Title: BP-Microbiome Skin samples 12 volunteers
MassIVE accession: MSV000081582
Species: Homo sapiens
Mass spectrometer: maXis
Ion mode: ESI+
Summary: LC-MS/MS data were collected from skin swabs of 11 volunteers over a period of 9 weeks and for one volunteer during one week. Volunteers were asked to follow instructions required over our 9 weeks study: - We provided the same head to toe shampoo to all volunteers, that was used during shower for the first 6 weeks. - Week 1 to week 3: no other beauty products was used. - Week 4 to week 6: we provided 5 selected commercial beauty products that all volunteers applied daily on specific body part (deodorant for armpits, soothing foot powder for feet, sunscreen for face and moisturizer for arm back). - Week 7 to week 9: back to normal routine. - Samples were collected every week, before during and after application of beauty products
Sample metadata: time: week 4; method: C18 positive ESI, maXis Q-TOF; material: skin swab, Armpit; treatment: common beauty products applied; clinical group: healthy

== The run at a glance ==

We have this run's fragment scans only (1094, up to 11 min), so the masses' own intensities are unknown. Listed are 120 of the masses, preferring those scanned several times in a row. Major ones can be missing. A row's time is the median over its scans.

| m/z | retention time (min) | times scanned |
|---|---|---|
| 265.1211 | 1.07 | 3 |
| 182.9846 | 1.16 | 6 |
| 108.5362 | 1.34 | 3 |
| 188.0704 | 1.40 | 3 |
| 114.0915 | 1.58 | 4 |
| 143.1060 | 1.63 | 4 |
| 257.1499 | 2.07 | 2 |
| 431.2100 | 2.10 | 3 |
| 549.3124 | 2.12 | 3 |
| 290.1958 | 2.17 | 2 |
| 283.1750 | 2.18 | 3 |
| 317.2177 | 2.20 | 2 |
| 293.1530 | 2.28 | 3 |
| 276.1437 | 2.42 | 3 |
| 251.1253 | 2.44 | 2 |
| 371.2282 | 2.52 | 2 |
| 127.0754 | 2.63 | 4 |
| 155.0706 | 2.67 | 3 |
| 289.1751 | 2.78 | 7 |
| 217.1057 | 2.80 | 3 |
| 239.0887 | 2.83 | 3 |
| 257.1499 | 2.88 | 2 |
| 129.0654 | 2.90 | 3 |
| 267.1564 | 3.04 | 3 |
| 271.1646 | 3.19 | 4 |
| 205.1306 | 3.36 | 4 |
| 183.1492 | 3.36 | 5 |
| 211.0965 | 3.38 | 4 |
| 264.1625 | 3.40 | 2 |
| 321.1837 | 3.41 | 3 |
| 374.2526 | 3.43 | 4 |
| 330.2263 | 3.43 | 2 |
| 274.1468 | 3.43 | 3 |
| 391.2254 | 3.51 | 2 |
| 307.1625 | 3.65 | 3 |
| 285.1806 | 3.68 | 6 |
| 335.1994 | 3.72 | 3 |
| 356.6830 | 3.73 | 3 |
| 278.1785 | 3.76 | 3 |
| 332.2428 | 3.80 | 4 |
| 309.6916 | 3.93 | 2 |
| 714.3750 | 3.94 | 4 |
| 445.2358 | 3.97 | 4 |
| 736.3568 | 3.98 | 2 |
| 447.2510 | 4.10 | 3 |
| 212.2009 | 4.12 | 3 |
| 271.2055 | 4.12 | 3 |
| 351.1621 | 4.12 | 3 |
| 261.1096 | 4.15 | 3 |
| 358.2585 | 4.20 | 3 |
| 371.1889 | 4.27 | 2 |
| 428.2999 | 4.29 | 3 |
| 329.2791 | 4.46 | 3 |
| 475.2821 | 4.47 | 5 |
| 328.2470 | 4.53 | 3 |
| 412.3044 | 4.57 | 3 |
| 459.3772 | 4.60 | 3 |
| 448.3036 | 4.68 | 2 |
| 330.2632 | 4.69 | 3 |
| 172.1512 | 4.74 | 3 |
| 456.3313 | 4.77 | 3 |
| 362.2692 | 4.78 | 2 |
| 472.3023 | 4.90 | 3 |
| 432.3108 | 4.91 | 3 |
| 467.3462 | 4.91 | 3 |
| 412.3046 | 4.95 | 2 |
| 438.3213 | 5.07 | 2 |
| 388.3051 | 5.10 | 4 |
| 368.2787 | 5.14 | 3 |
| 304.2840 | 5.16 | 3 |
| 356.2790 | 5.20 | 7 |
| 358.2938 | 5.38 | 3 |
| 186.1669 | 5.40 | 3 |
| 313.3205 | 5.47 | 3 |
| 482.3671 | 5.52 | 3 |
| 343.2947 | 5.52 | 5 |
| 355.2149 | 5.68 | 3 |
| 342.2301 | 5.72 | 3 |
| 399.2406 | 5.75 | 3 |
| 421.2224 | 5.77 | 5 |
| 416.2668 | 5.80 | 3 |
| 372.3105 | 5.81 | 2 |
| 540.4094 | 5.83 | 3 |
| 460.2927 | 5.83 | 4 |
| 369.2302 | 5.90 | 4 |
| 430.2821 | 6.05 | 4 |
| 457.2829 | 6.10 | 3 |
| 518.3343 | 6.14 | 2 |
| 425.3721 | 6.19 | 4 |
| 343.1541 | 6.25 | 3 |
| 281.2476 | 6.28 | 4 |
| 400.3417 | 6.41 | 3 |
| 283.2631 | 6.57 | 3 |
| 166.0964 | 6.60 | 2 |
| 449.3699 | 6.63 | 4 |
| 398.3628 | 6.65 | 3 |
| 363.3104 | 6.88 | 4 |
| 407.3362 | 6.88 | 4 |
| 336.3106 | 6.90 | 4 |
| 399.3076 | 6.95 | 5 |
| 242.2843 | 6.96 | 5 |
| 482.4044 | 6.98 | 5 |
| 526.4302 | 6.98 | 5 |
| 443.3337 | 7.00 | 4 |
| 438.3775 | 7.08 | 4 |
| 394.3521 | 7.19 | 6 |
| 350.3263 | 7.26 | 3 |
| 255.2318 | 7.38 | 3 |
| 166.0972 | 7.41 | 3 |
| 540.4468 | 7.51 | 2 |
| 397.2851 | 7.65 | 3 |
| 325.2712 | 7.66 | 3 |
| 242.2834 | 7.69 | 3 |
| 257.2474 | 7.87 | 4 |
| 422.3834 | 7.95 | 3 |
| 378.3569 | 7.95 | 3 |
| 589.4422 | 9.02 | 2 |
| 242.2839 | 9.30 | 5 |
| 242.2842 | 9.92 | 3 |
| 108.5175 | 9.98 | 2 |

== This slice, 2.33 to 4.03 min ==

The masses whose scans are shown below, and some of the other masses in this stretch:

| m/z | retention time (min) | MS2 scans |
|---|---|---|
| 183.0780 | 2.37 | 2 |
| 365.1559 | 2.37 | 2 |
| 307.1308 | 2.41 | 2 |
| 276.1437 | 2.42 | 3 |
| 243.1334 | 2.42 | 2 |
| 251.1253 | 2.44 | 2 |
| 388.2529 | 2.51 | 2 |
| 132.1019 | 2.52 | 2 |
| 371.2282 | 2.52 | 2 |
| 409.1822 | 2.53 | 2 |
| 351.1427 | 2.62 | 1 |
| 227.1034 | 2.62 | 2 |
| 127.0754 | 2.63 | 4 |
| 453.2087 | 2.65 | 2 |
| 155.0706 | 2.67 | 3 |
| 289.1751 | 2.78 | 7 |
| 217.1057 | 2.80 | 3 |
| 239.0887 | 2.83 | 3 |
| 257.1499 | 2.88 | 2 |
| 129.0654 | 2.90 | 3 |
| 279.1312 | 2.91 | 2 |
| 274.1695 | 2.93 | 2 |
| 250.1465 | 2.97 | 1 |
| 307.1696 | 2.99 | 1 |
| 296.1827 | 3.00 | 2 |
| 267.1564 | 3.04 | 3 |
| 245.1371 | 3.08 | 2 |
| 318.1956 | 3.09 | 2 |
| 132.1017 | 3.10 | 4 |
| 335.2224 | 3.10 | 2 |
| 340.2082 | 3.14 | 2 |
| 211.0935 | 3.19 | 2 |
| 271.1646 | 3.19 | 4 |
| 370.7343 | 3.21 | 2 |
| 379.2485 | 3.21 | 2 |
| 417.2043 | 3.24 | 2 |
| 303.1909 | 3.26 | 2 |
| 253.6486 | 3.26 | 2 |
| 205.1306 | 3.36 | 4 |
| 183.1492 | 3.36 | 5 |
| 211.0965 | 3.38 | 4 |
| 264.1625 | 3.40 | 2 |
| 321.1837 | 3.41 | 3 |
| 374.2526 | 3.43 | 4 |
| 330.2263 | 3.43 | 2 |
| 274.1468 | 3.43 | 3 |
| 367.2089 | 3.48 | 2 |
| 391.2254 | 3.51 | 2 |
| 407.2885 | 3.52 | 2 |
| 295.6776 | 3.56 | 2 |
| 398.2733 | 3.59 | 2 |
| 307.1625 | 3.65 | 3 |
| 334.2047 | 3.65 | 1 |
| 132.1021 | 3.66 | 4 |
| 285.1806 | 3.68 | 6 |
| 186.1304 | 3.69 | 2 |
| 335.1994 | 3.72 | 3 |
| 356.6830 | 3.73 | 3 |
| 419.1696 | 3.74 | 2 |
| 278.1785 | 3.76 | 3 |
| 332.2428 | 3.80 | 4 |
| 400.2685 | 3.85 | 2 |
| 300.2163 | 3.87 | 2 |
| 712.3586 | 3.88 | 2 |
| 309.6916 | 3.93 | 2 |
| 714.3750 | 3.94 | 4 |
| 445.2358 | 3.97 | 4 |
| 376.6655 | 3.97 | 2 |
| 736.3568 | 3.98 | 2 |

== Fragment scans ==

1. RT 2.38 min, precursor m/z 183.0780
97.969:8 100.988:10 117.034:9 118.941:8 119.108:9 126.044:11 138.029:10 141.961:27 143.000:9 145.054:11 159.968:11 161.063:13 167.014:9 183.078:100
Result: Fragments with one fitting formula: 119.108 C6H15O2+.

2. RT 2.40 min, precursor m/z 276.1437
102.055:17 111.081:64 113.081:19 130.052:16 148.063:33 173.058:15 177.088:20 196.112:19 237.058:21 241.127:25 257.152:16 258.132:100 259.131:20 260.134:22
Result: Ion formula C12H22NO6+; adduct and structure open. A better scan would help confirm this.

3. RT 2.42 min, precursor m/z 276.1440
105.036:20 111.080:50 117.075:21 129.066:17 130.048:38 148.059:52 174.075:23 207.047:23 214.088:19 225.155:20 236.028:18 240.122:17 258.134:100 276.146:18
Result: Best ion formula, uncertain: C12H22NO6+.

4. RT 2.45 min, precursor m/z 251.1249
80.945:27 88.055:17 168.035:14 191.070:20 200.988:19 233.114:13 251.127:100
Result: Best ion formula, uncertain: C12H20NaO4+. A better scan would help confirm this.

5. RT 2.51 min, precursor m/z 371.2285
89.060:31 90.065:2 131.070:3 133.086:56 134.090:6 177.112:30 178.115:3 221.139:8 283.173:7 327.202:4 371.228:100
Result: Ion formula C16H35O9+; adduct and structure open. (p = 1.00). Class: Organooxygen compounds.
Peak assignments: m/z 371.228 C16H35O9+ precursor; m/z 327.202 C14H31O8+ (loss of C2H4O); m/z 283.173 C12H27O7+ (loss of C4H8O2); m/z 221.139 C10H21O5+ (loss of C6H14O4); m/z 177.112 C8H17O4+ (loss of C8H18O5); m/z 133.086 C6H13O3+; m/z 131.070 C6H11O3+; m/z 89.060 C4H9O2+

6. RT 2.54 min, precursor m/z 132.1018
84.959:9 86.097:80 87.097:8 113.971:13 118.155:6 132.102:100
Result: Likely formula C6H13NO2 ([M+H]+, ion C6H14NO2+). (p = 0.96). Class: Carboxylic acids and derivatives.
Candidates for C6H13NO2 [M+H]+, with the chance of each: Leucine, CC(C)CC(N)C(=O)O 0.26; Isoleucine, CCC(C)C(N)C(=O)O 0.03; none of these 0.71
Peak assignments: m/z 132.102 C6H14NO2+ precursor; m/z 86.097 C5H12N+ (loss of CH2O2)

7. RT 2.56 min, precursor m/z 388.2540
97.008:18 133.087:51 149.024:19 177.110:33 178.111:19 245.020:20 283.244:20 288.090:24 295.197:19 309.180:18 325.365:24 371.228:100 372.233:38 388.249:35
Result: [M+NH4]+ of C16H34O9, probably Octaethylene glycol, OCCOCCOCCOCCOCCOCCOCCOCCO.

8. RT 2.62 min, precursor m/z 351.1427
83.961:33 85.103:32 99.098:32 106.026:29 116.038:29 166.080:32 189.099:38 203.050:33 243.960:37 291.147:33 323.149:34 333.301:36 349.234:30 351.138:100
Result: Best ion formula, uncertain: C16H24NaO7+. This ion alone may not settle the call. Some main peaks are unassigned, so the spectrum may be mixed.

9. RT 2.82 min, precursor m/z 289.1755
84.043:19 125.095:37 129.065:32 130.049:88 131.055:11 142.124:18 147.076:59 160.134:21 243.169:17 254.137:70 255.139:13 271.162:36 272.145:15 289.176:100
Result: Likely formula C13H24N2O5 ([M+H]+, ion C13H25N2O5+). (p = 0.95). Class: Carboxylic acids and derivatives.
Candidates for C13H24N2O5 [M+H]+, with the chance of each: 5-amino-2-(3-hydroxyoctanoylamino)-5-oxopentanoic acid, CCCCCC(O)CC(=O)NC(CCC(N)=O)C(=O)O (in silico) 0.18; CCCCC(C)(O)CC(=O)NC(CCC(N)=O)C(=O)O 0.06; none of these 0.76
Peak assignments: m/z 289.176 C13H25N2O5+ precursor; m/z 254.137 C13H20NO4+ (loss of H2O + NH3); m/z 243.169 C12H23N2O3+ (loss of CH2O2); m/z 160.134 C8H18NO2+ (loss of C5H7NO3); m/z 147.076 C5H11N2O3+ (loss of C8H14O2); m/z 130.049 C5H8NO3+ (loss of C8H17NO2); m/z 129.065 C5H9N2O2+ (loss of C8H16O3); m/z 125.095 C8H13O+ (loss of C5H12N2O4); m/z 84.043 C4H6NO+

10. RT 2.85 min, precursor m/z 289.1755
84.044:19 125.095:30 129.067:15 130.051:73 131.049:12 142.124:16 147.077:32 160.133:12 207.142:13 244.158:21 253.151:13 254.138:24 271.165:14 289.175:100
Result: Likely formula C13H24N2O5 ([M+H]+, ion C13H25N2O5+). (p = 0.93). Class: Carboxylic acids and derivatives.
Candidates for C13H24N2O5 [M+H]+, with the chance of each: 5-amino-2-(3-hydroxyoctanoylamino)-5-oxopentanoic acid, CCCCCC(O)CC(=O)NC(CCC(N)=O)C(=O)O (in silico) 0.18; CCCCC(C)(O)CC(=O)NC(CCC(N)=O)C(=O)O 0.06; none of these 0.76
Peak assignments: m/z 289.175 C13H25N2O5+ precursor; m/z 271.165 C13H23N2O4+ (loss of H2O); m/z 254.138 C13H20NO4+ (loss of H2O + NH3); m/z 160.133 C8H18NO2+ (loss of C5H7NO3); m/z 147.077 C5H11N2O3+ (loss of C8H14O2); m/z 131.049 C9H7O+; m/z 130.051 C5H8NO3+ (loss of C8H17NO2); m/z 129.067 C5H9N2O2+ (loss of C8H16O3); m/z 125.095 C8H13O+ (loss of C5H12N2O4); m/z 84.044 C4H6NO+

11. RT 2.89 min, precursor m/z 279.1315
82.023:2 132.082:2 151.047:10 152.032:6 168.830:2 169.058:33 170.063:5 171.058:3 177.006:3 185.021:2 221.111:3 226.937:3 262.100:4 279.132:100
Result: Likely formula C12H20N2O4 ([M+Na]+, ion C12H20N2NaO4+). (p = 0.92). Class: Carboxylic acids and derivatives. This ion alone may not settle the call.
Peak assignments: m/z 279.132 C12H20N2NaO4+ precursor; m/z 169.058 C5H10N2NaO3+ (loss of C7H10O); m/z 152.032 C5H7NNaO3+ (loss of C7H13NO); m/z 151.047 C5H8N2NaO2+ (loss of C7H12O2)

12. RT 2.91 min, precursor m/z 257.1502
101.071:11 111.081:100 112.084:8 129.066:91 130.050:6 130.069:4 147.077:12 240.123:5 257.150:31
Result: Appears at about the same time as scan 11, and the two masses fit one molecule, C12H20N2O4, as [M+Na]+ there and [M+H]+ here. That would make the ion C12H21N2O4+.
Peak assignments: m/z 257.150 C12H21N2O4+ precursor; m/z 240.123 C12H18NO4+ (loss of NH3); m/z 147.077 C5H11N2O3+ (loss of C7H10O); m/z 130.050 C5H8NO3+ (loss of C7H13NO); m/z 129.066 C5H9N2O2+ (loss of C7H12O2); m/z 111.081 C7H11O+ (loss of C5H10N2O3); m/z 101.071 C4H9N2O+ (loss of C8H12O3)

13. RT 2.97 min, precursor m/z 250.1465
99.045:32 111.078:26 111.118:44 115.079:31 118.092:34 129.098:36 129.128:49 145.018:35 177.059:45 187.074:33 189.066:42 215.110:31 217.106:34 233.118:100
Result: Tentative formulas, best first: C11H24NO3S+, score 0.48. Mass differences fit NH3 to 233.118, H2O + NH3 to 215.110. Fragments with one fitting formula: 129.128 C8H17O+.

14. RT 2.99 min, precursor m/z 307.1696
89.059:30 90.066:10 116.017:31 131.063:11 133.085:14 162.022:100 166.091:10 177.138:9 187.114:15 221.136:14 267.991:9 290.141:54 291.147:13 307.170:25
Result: Tentative formulas, best first: C13H27N2O4S+, score 0.58. If right, neutral C13H26N2O4S, [M+H]+. Under C13H27N2O4S+: fragments: 290.141 C13H24NO4S+, 187.114 C10H19OS+, 177.138 C11H17N2+, 166.091 C6H16NO2S+, 162.022 C5H8NO3S+, 133.085 C6H13O3+, 131.063 C5H11N2S+, 116.017 C4H6NOS+, 89.059 C4H9O2+. Mass differences fit NH3 to 290.141.

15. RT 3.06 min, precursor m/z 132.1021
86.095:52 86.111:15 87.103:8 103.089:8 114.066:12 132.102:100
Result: Likely formula C6H13NO2 ([M+H]+, ion C6H14NO2+). (p = 0.94). Class: Carboxylic acids and derivatives.
Candidates for C6H13NO2 [M+H]+, with the chance of each: Leucine, CC(C)CC(N)C(=O)O 0.32; Isoleucine, CCC(C)C(N)C(=O)O 0.19; none of these 0.49
Peak assignments: m/z 132.102 C6H14NO2+ precursor; m/z 86.095 C5H12N+ (loss of CH2O2)

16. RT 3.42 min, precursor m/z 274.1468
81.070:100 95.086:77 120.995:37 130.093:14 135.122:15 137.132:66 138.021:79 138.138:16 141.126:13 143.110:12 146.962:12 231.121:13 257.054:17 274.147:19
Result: Likely formula C13H23NO3S ([M+H]+, ion C13H24NO3S+). (p = 0.92).
Candidates for C13H23NO3S [M+H]+, with the chance of each: CC1(C)C2CCC1(C)C(NC(=O)CS(C)(=O)=O)C2 (in silico) 0.14; none of these 0.86
Peak assignments: m/z 274.147 C13H24NO3S+ precursor; m/z 141.126 C9H17O+ (loss of C4H7NO2S); m/z 138.021 C3H8NO3S+ (loss of C10H16); m/z 137.132 C10H17+ (loss of C3H7NO3S); m/z 120.995 C3H5O3S+ (loss of C10H19N); m/z 95.086 C7H11+ (loss of C6H13NO3S); m/z 81.070 C6H9+ (loss of C7H15NO3S)

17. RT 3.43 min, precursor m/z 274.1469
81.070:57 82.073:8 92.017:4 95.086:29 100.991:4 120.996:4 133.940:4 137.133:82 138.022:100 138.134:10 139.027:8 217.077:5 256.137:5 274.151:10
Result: Likely formula C13H23NO3S ([M+H]+, ion C13H24NO3S+). (p = 0.95). Class: Prenol lipids.
Candidates for C13H23NO3S [M+H]+, with the chance of each: CC1(C)C2CCC1(C)C(NC(=O)CS(C)(=O)=O)C2 (in silico) 0.14; none of these 0.86
Peak assignments: m/z 256.137 C13H22NO2S+ (loss of H2O); m/z 138.022 C3H8NO3S+ (loss of C10H16); m/z 137.133 C10H17+ (loss of C3H7NO3S); m/z 120.996 C3H5O3S+ (loss of C10H19N); m/z 95.086 C7H11+ (loss of C6H13NO3S); m/z 92.017 C2H6NOS+ (loss of C11H18O2); m/z 81.070 C6H9+ (loss of C7H15NO3S)

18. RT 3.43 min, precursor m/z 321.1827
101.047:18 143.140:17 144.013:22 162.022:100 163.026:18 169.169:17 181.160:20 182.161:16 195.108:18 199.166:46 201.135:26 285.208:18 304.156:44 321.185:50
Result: Mass differences fit NH3 to 304.156, HCl to 285.208. Fragments with one fitting formula: 169.169 C10H21N2+.

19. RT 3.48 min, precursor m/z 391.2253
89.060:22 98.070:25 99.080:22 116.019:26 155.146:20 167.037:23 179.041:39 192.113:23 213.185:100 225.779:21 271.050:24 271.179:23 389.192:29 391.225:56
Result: Fragments with one fitting formula: 89.060 C4H9O2+. Often a marker: 89.060 (polyethylene glycol unit); isomers are possible.

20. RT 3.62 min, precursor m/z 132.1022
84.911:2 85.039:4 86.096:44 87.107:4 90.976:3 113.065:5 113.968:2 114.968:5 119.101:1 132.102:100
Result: Likely formula C6H13NO2 ([M+H]+, ion C6H14NO2+). (p = 0.99). Class: Carboxylic acids and derivatives.
Candidates for C6H13NO2 [M+H]+, with the chance of each: Isoleucine, CCC(C)C(N)C(=O)O 0.14; Leucine, CC(C)CC(N)C(=O)O 0.05; none of these 0.81
Peak assignments: m/z 132.102 C6H14NO2+ precursor; m/z 86.096 C5H12N+ (loss of CH2O2)

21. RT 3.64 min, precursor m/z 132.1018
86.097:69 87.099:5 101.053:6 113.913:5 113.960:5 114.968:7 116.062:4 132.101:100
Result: Likely formula C6H13NO2 ([M+H]+, ion C6H14NO2+). (p = 0.99). Class: Carboxylic acids and derivatives.
Candidates for C6H13NO2 [M+H]+, with the chance of each: Leucine, CC(C)CC(N)C(=O)O 0.26; Isoleucine, CCC(C)C(N)C(=O)O 0.04; none of these 0.70
Peak assignments: m/z 132.101 C6H14NO2+ precursor; m/z 86.097 C5H12N+ (loss of CH2O2)

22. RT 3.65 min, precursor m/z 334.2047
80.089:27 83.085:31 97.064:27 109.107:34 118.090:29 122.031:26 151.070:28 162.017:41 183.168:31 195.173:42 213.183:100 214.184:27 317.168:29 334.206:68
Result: Fragments with one fitting formula: 83.085 C6H11+.

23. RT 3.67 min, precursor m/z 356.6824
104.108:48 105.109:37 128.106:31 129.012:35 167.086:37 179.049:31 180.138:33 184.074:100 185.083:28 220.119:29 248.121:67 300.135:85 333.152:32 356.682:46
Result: Fragments with one fitting formula: 104.108 C5H14NO+. Often a marker: 104.108 (choline); isomers are possible.

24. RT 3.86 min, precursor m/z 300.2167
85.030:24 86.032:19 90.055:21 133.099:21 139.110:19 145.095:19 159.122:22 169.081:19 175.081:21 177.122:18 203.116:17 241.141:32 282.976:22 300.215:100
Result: Best ion formula, uncertain: C16H30NO4+. A better scan would help confirm this. Some main peaks are unassigned, so the spectrum may be mixed.

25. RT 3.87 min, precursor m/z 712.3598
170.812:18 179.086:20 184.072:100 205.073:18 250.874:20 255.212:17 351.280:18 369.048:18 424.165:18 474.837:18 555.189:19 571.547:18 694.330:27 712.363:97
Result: No confident match or formula.

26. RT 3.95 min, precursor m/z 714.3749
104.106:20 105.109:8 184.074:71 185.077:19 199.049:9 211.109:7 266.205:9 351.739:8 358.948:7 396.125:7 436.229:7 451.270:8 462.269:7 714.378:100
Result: Tentative formulas, best first: C41H52N3O8+, score 0.16. Fragments with one fitting formula: 104.106 C5H14NO+. Often a marker: 104.106 (choline); isomers are possible.

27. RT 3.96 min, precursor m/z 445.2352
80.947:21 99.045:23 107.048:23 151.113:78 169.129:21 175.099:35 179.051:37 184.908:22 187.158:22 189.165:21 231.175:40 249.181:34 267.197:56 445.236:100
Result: Likely formula C21H36N2O6S ([M+H]+, ion C21H37N2O6S+). A better scan would help confirm this. (p = 0.72).
Peak assignments: m/z 445.236 C21H37N2O6S+ precursor; m/z 267.197 C16H27O3+ (loss of C5H10N2O3S); m/z 249.181 C11H25N2O4+ (loss of C10H12O2S); m/z 231.175 C16H23O+; m/z 189.165 C14H21+; m/z 179.051 C10H11OS+; m/z 107.048 C7H7O+; m/z 99.045 C5H7O2+

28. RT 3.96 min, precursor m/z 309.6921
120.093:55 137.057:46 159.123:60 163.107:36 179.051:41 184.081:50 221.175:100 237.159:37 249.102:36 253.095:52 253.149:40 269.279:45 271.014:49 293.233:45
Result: Unknown.

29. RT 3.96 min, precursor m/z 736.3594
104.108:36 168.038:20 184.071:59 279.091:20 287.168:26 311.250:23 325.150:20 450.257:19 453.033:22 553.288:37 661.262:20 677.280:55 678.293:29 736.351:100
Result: Mass differences fit C3H9N to 677.280. Fragments with one fitting formula: 104.108 C5H14NO+. Often a marker: 104.108 (choline); isomers are possible.

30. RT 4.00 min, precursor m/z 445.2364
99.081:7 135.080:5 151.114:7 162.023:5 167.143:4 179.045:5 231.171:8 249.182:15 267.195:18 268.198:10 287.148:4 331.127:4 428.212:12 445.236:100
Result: Likely formula C21H36N2O6S ([M+H]+, ion C21H37N2O6S+). A better scan would help confirm this. (p = 0.73).
Peak assignments: m/z 445.236 C21H37N2O6S+ precursor; m/z 428.212 C21H34NO6S+ (loss of NH3); m/z 267.195 C16H27O3+ (loss of C5H10N2O3S); m/z 249.182 C11H25N2O4+ (loss of C10H12O2S); m/z 231.171 C11H23N2O3+; m/z 179.045 C8H7N2O3+; m/z 167.143 C11H19O+; m/z 162.023 C5H8NO3S+; m/z 135.080 C9H11O+; m/z 99.081 C6H11O+

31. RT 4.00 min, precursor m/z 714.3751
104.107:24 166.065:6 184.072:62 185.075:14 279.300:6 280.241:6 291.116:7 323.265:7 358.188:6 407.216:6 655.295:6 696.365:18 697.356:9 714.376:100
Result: Ion C39H49FN7O5+; neutral C39H48FN7O5, RDBE 19; structure open.
Peak assignments: m/z 714.376 C39H49FN7O5+ precursor; m/z 697.356 C39H46FN6O5+ (loss of NH3); m/z 696.365 C39H47FN7O4+ (loss of H2O); m/z 323.265 C14H35N4O4+; m/z 104.107 C5H14NO+

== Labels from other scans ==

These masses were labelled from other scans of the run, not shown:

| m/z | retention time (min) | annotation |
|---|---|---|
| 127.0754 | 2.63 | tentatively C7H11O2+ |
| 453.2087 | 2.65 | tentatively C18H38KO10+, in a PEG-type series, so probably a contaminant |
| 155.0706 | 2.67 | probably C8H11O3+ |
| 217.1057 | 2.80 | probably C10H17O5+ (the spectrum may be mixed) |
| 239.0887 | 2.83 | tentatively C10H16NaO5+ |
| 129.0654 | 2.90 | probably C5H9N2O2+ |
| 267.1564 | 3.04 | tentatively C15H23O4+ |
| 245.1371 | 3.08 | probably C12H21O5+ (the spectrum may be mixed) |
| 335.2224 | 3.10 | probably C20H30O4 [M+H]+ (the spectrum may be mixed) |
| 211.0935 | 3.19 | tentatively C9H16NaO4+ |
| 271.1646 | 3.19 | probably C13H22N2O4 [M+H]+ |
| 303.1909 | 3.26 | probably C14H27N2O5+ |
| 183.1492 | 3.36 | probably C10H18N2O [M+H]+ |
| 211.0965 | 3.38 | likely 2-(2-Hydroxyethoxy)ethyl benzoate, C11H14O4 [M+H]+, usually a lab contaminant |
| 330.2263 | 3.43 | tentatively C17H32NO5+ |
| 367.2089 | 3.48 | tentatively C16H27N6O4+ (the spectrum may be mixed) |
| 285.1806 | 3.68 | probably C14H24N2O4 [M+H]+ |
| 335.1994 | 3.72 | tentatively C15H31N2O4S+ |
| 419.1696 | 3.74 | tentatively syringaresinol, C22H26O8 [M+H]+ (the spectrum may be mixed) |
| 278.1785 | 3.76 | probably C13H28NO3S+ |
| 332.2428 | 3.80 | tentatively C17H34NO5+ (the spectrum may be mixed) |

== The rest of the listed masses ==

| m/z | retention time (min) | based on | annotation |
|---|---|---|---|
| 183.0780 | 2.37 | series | probably a PEG-type polymer or detergent, one of a series 44.026 Da apart in neutral mass |
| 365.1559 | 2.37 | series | probably a PEG-type polymer or detergent, one of a series 44.026 Da apart in neutral mass |
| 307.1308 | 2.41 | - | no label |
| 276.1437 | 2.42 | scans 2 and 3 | probably C12H22NO6+ |
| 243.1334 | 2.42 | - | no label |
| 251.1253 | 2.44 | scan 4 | tentatively C12H20NaO4+ |
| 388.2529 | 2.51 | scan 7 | likely Octaethylene glycol, C16H34O9 [M+NH4]+, usually a lab contaminant |
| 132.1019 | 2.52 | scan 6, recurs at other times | probably C6H13NO2 [M+H]+ (perhaps background, or a peak's tail) |
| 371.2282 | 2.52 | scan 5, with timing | probably [M+H]+ of the molecule that gives 388.2529 (likely Octaethylene glycol), usually a lab contaminant |
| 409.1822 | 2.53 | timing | probably [M+K]+ of the molecule that gives 388.2529 (likely Octaethylene glycol), usually a lab contaminant |
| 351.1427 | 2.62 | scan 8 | tentatively C16H24NaO7+ (the spectrum may be mixed) |
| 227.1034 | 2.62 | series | probably a PEG-type polymer or detergent, one of a series 44.026 Da apart in neutral mass |
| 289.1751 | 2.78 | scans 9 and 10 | probably C13H24N2O5 [M+H]+ |
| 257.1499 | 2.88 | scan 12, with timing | probably [M+H]+ of the molecule that gives 279.1312 (C12H20N2O4) |
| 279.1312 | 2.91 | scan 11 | probably C12H20N2O4 [M+Na]+ |
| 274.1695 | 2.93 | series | probably a PEG-type polymer or detergent, one of a series 44.026 Da apart in neutral mass |
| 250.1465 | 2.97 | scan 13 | no label |
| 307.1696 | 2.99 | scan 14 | no label |
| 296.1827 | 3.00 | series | probably a PEG-type polymer or detergent, one of a series 44.026 Da apart in neutral mass |
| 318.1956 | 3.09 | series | probably a PEG-type polymer or detergent, one of a series 44.026 Da apart in neutral mass |
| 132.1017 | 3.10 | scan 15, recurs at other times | probably C6H13NO2 [M+H]+ (perhaps background, or a peak's tail) |
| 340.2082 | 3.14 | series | probably a PEG-type polymer or detergent, one of a series 44.026 Da apart in neutral mass |
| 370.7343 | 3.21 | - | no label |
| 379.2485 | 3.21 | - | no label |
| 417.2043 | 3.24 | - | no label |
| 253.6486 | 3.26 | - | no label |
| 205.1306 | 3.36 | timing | probably [M+Na]+ of the molecule that gives 183.1492 (C10H18N2O) |
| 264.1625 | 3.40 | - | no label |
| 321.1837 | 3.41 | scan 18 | no label |
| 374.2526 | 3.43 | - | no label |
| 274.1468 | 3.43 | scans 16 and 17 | probably C13H23NO3S [M+H]+ |
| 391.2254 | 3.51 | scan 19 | no label |
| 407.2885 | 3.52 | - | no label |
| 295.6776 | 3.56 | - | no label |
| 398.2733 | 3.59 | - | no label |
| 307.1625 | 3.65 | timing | probably [M+Na]+ of the molecule that gives 285.1806 (C14H24N2O4) |
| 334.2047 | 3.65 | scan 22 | no label |
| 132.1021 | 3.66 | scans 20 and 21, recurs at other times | probably C6H13NO2 [M+H]+ (perhaps background, or a peak's tail) |
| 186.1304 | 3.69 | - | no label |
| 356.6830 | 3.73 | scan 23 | no label |
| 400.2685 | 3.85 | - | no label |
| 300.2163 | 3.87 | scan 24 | tentatively C16H30NO4+ (the spectrum may be mixed) |
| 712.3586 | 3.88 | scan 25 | no label |
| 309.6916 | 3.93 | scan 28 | no label |
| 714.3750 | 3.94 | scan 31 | C39H49FN7O5+ |
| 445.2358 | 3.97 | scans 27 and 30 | probably C21H36N2O6S [M+H]+ |
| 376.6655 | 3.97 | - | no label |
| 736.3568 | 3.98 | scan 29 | no label |

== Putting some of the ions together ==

- At 2.51 min, 3 masses probably come from one molecule, likely Octaethylene glycol (C16H34O9), usually a lab contaminant: 388.2529 [M+NH4]+, 371.2282 [M+H]+ and 409.1822 [M+K]+.
- At 2.91 min, 2 masses probably come from one molecule, C12H20N2O4: 279.1312 [M+Na]+ and 257.1499 [M+H]+.
- At 3.36 min, 2 masses probably come from one molecule, C10H18N2O: 183.1492 [M+H]+ and 205.1306 [M+Na]+.
- At 3.68 min, 2 masses probably come from one molecule, C14H24N2O4: 285.1806 [M+H]+ and 307.1625 [M+Na]+.